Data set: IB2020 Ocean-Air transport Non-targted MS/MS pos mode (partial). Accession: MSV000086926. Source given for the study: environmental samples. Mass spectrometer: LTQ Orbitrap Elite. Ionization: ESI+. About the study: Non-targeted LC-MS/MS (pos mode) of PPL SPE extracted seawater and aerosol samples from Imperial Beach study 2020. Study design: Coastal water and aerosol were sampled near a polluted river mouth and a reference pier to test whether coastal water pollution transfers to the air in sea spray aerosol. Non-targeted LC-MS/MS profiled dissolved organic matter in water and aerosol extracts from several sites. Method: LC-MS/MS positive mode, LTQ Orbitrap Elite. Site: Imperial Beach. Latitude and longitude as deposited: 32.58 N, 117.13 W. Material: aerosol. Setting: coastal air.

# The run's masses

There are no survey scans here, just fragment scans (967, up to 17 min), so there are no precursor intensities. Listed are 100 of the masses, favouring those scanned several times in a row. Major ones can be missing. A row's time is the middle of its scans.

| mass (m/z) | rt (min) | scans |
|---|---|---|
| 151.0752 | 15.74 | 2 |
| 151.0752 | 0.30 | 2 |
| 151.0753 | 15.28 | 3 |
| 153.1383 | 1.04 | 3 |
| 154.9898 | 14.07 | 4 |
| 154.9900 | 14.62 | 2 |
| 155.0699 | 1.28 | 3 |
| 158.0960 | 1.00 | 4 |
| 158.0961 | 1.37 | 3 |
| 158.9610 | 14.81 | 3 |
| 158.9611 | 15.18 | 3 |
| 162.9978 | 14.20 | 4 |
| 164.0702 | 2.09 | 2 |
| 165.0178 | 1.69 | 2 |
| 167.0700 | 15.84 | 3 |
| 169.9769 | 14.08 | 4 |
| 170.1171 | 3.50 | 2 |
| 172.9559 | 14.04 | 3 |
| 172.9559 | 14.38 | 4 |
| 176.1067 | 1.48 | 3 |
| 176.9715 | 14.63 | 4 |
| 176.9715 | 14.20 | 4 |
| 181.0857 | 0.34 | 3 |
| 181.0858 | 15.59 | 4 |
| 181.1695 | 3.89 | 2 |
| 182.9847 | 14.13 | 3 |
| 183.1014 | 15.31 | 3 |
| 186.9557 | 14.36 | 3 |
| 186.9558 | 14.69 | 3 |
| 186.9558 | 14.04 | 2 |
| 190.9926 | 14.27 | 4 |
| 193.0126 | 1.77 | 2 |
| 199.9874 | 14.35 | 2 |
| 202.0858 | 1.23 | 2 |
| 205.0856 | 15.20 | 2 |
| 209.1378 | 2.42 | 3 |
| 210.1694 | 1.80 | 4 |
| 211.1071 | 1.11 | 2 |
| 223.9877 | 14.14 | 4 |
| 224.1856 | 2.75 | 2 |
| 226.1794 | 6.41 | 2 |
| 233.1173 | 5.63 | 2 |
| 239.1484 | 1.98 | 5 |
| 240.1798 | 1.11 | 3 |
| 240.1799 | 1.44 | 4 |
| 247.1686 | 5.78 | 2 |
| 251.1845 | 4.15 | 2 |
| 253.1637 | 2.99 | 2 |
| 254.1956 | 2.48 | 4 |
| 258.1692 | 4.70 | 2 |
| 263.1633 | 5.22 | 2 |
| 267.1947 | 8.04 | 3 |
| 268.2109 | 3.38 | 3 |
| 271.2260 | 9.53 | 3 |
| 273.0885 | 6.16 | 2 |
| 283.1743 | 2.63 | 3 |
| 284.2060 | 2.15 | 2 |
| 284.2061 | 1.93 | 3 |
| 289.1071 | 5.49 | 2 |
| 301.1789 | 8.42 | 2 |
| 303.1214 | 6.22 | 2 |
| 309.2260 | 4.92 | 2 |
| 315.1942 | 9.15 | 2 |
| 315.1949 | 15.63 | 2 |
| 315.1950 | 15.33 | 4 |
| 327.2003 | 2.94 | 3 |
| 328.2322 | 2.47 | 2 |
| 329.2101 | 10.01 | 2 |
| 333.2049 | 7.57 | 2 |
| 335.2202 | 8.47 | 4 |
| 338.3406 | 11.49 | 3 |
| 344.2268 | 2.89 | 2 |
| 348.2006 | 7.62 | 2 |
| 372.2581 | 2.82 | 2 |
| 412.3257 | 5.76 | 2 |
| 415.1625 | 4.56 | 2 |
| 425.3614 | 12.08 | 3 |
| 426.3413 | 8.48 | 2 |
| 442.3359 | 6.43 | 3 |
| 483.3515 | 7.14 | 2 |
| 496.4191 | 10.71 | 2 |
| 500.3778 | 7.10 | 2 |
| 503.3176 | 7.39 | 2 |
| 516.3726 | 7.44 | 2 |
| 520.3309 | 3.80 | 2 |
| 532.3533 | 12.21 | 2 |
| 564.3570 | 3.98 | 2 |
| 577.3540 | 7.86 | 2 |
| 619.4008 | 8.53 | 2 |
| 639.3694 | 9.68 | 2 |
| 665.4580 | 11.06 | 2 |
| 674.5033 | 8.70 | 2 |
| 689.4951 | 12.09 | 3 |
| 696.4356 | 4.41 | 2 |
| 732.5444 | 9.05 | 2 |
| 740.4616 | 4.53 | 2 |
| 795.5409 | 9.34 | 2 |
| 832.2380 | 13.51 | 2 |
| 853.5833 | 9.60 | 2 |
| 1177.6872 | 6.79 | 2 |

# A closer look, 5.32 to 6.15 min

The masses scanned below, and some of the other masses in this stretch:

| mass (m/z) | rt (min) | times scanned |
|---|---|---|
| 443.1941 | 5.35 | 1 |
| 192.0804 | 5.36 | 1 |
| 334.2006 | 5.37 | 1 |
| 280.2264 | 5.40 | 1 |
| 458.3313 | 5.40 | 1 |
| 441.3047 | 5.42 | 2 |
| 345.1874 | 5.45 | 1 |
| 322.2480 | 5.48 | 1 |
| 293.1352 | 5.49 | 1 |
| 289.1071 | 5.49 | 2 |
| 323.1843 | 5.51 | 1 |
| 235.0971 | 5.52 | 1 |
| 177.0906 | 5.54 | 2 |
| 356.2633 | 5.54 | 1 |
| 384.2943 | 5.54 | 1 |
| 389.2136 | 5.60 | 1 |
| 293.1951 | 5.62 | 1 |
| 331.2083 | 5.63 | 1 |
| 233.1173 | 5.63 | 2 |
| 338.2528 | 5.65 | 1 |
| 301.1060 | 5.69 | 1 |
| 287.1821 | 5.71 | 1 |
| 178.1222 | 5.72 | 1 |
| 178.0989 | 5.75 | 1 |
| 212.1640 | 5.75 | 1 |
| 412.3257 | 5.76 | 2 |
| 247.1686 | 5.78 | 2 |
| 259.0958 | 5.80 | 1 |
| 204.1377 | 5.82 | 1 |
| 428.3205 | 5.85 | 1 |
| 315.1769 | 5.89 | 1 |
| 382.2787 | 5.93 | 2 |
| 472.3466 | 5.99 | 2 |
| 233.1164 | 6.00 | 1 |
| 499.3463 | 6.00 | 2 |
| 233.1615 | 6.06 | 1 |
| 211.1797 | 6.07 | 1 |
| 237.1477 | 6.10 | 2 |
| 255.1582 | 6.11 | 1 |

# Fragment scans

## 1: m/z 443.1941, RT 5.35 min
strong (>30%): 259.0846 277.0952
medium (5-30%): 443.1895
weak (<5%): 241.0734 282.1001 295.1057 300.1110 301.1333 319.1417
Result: Formula candidates: C19H31N4O6S+, score 0.12. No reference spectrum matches.

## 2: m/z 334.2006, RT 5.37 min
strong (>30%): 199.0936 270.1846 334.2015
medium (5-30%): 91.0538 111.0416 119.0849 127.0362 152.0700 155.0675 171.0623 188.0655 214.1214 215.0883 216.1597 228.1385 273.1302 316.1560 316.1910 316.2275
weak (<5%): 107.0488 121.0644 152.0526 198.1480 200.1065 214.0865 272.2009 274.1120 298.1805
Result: The ion is C19H28NO4+.
Candidates for C19H27NO4 [M+H]+, with the chance of each:
  Drotebanol, COc1ccc2c(c1OC)C13CCN(C)C(C2)C1(O)CCC(O)C3 25%
  none of these 75%
Assigned peaks:
  334.2015 C19H28NO4+ (precursor)
  272.2009 C18H26NO+ (CH2O3 lost)
  270.1846 C18H24NO+ (CH2O2 + H2O lost)
  216.1597 C11H22NO3+
  214.1214 C14H16NO+
  200.1065 C13H14NO+
  198.1480 C11H20NO2+
  152.0700 C8H10NO2+
  121.0644 C8H9O+
  119.0849 C9H11+
  107.0488 C7H7O+
  91.0538 C7H7+

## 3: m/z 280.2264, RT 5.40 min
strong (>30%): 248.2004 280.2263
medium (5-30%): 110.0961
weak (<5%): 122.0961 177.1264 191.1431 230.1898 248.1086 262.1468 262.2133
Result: C17H30NO2+; most likely C17H29NO2 as [M+H]+. No structure assigned.
Assigned peaks:
  280.2263 C17H30NO2+ (precursor)
  248.2004 C16H26NO+ (CH4O lost)
  110.0961 C7H12N+

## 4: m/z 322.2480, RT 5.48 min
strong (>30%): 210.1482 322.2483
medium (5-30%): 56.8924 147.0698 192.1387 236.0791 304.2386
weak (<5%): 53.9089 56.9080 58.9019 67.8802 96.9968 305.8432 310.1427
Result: Best ion formula, uncertain: C18H32N3O2+. This scan alone may not settle the call.
Assigned peaks:
  322.2483 C18H32N3O2+ (precursor)
  210.1482 C12H20NO2+

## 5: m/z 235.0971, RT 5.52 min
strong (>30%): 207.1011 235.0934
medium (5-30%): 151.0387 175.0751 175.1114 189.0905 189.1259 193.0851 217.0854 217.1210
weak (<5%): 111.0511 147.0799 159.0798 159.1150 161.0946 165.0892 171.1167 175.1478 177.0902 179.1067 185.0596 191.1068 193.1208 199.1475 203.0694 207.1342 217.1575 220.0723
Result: Precursor loses H2O to 217.0854, CO to 207.1011, C2H4O2 to 175.0751. Formula: undetermined. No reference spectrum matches.

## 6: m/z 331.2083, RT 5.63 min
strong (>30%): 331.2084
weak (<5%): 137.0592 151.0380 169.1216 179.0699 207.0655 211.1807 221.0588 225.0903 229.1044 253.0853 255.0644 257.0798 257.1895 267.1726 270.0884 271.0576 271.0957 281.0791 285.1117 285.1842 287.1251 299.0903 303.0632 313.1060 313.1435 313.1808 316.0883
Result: Formula: undetermined. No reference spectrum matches.

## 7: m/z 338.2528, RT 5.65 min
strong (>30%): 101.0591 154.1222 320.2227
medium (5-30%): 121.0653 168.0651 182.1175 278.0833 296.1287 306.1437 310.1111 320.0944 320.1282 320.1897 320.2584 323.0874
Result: Best ion formula, uncertain: C16H36NO6+. This ion alone may not settle the call.

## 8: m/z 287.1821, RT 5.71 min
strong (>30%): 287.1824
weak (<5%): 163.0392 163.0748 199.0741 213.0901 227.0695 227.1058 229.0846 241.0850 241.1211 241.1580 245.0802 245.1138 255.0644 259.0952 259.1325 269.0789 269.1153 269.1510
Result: Best ion formula, uncertain: C13H28NaO5+. This ion alone may not settle the call.

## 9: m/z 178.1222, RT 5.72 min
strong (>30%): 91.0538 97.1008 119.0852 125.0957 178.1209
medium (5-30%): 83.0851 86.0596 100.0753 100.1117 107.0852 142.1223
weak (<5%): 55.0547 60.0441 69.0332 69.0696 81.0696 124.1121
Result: C11H16NO+; most likely C11H15NO as [M+H]+. No structure assigned.
Candidates for C11H15NO [M+H]+, with the chance of each:
  CC(=O)NC(C)Cc1ccccc1 24%
  none of these 76%
Assigned peaks:
  178.1209 C11H16NO+ (precursor)
  125.0957 C8H13O+ (C3H3N lost)
  119.0852 C9H11+ (C2H5NO lost)
  107.0852 C8H11+ (C3H5NO lost)
  100.0753 C5H10NO+ (C6H6 lost)
  97.1008 C7H13+ (C4H3NO lost)
  91.0538 C7H7+ (C4H9NO lost)
  86.0596 C4H8NO+ (C7H8 lost)
  83.0851 C6H11+ (C5H5NO lost)
  81.0696 C6H9+ (C5H7NO lost)
  69.0332 C4H5O+
  60.0441 C2H6NO+
  55.0547 C4H7+

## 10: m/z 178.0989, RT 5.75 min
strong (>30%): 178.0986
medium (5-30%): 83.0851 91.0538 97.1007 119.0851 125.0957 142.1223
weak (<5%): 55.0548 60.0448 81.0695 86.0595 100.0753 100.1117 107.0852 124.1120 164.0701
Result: The ion is C8H17ClNO+. This scan alone may not settle the call.

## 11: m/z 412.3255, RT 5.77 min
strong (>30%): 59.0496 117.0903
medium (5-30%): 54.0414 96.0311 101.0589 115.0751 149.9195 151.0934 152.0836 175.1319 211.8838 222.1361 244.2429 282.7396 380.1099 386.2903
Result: C20H46NO7+; most likely C20H42O7 as [M+NH4]+. No structure assigned. Likely class: Organooxygen compounds. This scan alone may not settle the call.
Candidates for C20H42O7 [M+NH4]+, with the chance of each:
  CCOC(C)COC(C)COC(C)COC(C)COC(C)COC(C)CO 35%
  CCOCC(C)OCC(C)OCC(C)OCC(C)OCC(C)OCC(C)O 22%
  none of these 43%
Assigned peaks:
  175.1319 C9H19O3+
  152.0836 C9H12O2+•
  117.0903 C6H13O2+
  115.0751 C6H11O2+
  101.0589 C5H9O2+
  59.0496 C3H7O+

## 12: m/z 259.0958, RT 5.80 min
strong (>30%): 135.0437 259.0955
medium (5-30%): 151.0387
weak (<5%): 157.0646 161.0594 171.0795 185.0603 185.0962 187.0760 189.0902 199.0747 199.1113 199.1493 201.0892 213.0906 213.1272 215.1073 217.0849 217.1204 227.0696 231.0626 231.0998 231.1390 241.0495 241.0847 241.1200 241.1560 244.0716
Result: The ion is C15H15O4+.
Assigned peaks:
  259.0955 C15H15O4+ (precursor)
  241.0847 C15H13O3+ (H2O lost)
  227.0696 C14H11O3+ (CH4O lost)
  217.0849 C13H13O3+ (C2H2O lost)
  213.0906 C14H13O2+ (CH2O2 lost)
  199.0747 C13H11O2+ (C2H4O2 lost)
  189.0902 C12H13O2+ (C3H2O2 lost)
  151.0387 C8H7O3+
  135.0437 C8H7O2+

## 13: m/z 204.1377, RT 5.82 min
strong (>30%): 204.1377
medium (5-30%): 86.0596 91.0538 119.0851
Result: The ion is C13H18NO+.
Candidates for C13H19NO2 [M+H-H2O]+, with the chance of each:
  4-(1-phenylpropan-2-ylamino)butanoic acid, CC(Cc1ccccc1)NCCCC(=O)O (in silico) 11%
  none of these 89%
Assigned peaks:
  204.1377 C13H18NO+ (precursor)
  119.0851 C9H11+ (C4H7NO lost)
  91.0538 C7H7+
  86.0596 C4H8NO+

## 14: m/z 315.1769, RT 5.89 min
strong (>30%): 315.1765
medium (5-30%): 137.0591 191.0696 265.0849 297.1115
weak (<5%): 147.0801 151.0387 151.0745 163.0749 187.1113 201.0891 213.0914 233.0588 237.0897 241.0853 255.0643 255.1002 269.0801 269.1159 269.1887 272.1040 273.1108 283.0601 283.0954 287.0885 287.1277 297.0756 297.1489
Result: Reads as calcium adduct ion (CaC14H31N2OS+).

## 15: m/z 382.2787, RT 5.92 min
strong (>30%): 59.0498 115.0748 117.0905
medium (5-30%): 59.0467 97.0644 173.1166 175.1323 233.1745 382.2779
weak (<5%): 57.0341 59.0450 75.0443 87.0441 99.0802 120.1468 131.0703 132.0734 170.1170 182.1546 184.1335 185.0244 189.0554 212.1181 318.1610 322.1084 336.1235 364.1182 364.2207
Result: C18H40NO7+; most likely C18H36O7 as [M+NH4]+. No structure assigned. Likely class: Organooxygen compounds.
Candidates for C18H36O7 [M+NH4]+, with the chance of each:
  CC(O)COC(C)COC(C)COC(C)COC(C)COCC1CO1 (in silico) 7%
  CC(O)COC(C)COCC(C)OCC(C)OCC1COC(C)(C)O1 4%
  CC(=O)COCC(C)OCC(C)OCC(C)OCC(C)OCC(C)O (in silico) 3%
  none of these 86%
Assigned peaks:
  382.2779 C18H40NO7+ (precursor)
  233.1745 C12H25O4+
  175.1323 C9H19O3+
  173.1166 C9H17O3+
  117.0905 C6H13O2+
  115.0748 C6H11O2+
  97.0644 C6H9O+
  59.0498 C3H7O+

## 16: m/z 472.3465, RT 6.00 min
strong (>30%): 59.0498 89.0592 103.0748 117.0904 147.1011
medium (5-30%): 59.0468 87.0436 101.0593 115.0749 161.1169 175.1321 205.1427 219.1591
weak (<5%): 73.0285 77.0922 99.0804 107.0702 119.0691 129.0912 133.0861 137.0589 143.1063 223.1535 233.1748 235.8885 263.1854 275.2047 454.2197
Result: C22H50NO9+; most likely C22H46O9 as [M+NH4]+. No structure assigned. Likely class: Organooxygen compounds.
Assigned peaks:
  219.1591 C11H23O4+
  205.1427 C10H21O4+
  175.1321 C9H19O3+
  161.1169 C8H17O3+
  147.1011 C7H15O3+
  133.0861 C6H13O3+
  117.0904 C6H13O2+
  115.0749 C6H11O2+
  107.0702 C4H11O3+
  103.0748 C5H11O2+
  101.0593 C5H9O2+
  99.0804 C6H11O+
  89.0592 C4H9O2+
  87.0436 C4H7O2+
  59.0498 C3H7O+

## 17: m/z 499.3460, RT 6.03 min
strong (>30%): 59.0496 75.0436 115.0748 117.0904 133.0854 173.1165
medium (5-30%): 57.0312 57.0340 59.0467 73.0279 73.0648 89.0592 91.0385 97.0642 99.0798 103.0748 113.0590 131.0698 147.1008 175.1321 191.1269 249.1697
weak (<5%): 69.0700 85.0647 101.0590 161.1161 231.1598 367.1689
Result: C24H51O10+; most likely C24H50O10 as [M+H]+. No structure assigned.
Assigned peaks:
  249.1697 C12H25O5+
  191.1269 C9H19O4+
  175.1321 C9H19O3+
  173.1165 C9H17O3+
  147.1008 C7H15O3+
  133.0854 C6H13O3+
  131.0698 C6H11O3+
  117.0904 C6H13O2+
  115.0748 C6H11O2+
  113.0590 C6H9O2+
  103.0748 C5H11O2+
  101.0590 C5H9O2+
  99.0798 C6H11O+
  97.0642 C6H9O+
  91.0385 C3H7O3+
  89.0592 C4H9O2+
  85.0647 C5H9O+
  75.0436 C3H7O2+
  73.0648 C4H9O+
  73.0279 C3H5O2+
  69.0700 C5H9+
  59.0496 C3H7O+
  57.0340 C3H5O+

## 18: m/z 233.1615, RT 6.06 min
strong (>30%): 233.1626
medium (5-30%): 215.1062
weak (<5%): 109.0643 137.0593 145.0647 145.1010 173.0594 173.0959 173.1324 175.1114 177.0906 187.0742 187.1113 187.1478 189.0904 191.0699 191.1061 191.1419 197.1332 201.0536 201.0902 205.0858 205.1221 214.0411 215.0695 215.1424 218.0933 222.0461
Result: The ion is C12H22N2NaO+. This ion alone may not settle the call.

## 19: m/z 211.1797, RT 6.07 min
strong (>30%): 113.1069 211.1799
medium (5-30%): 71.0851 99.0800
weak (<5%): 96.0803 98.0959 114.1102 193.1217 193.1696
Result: The ion is C12H23N2O+.
Assigned peaks:
  211.1799 C12H23N2O+ (precursor)
  113.1069 C6H13N2+ (C6H10O lost)
  99.0800 C6H11O+
  96.0803 C6H10N+
  71.0851 C5H11+

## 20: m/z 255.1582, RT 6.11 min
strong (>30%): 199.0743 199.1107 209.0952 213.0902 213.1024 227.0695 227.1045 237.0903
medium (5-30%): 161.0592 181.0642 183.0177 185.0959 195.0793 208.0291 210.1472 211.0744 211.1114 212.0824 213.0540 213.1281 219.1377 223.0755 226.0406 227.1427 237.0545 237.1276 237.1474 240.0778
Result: The ion is C14H23O4+. This scan alone may not settle the call.

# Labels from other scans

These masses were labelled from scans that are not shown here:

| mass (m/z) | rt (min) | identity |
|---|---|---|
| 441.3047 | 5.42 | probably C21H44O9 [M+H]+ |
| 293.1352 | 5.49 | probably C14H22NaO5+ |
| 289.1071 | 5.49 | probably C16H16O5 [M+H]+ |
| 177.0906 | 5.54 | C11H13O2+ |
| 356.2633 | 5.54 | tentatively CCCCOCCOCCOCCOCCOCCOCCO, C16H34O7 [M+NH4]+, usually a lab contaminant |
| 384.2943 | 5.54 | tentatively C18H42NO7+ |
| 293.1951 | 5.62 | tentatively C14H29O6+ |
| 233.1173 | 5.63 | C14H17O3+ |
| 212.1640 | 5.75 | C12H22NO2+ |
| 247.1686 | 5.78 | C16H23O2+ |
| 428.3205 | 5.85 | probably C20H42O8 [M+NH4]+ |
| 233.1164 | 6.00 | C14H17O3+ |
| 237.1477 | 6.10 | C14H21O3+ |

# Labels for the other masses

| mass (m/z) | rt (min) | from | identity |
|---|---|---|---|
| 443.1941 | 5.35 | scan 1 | not assigned |
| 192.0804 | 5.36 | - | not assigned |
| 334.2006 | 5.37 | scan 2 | C19H28NO4+ |
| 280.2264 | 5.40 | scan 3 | probably C17H29NO2 [M+H]+ |
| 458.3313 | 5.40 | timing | probably [M+NH4]+ of the molecule that gives 441.3047 (C21H44O9) |
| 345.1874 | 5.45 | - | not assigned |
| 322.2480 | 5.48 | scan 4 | tentatively C18H32N3O2+ |
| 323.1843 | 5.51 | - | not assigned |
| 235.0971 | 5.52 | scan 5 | not assigned |
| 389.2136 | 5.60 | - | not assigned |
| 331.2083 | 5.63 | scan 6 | not assigned |
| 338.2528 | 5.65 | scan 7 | tentatively C16H36NO6+ |
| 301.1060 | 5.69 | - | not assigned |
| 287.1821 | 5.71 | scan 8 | tentatively C13H28NaO5+ |
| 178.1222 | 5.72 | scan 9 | probably C11H15NO [M+H]+ |
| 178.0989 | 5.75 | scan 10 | probably C8H17ClNO+ |
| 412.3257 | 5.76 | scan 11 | probably C20H42O7 [M+NH4]+ |
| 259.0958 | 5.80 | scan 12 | C15H15O4+ |
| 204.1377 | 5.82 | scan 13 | C13H18NO+ |
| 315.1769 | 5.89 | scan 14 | probably a calcium adduct ion |
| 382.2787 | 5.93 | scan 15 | probably C18H36O7 [M+NH4]+ |
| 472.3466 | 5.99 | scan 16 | probably C22H46O9 [M+NH4]+ |
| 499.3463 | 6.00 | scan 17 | probably C24H50O10 [M+H]+ |
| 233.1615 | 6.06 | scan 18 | probably C12H22N2NaO+ |
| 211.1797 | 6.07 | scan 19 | C12H23N2O+ |
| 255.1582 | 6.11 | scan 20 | probably C14H23O4+ |

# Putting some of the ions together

- At 5.42 min, 2 masses probably come from one molecule, C21H44O9: 441.3047 [M+H]+ and 458.3313 [M+NH4]+.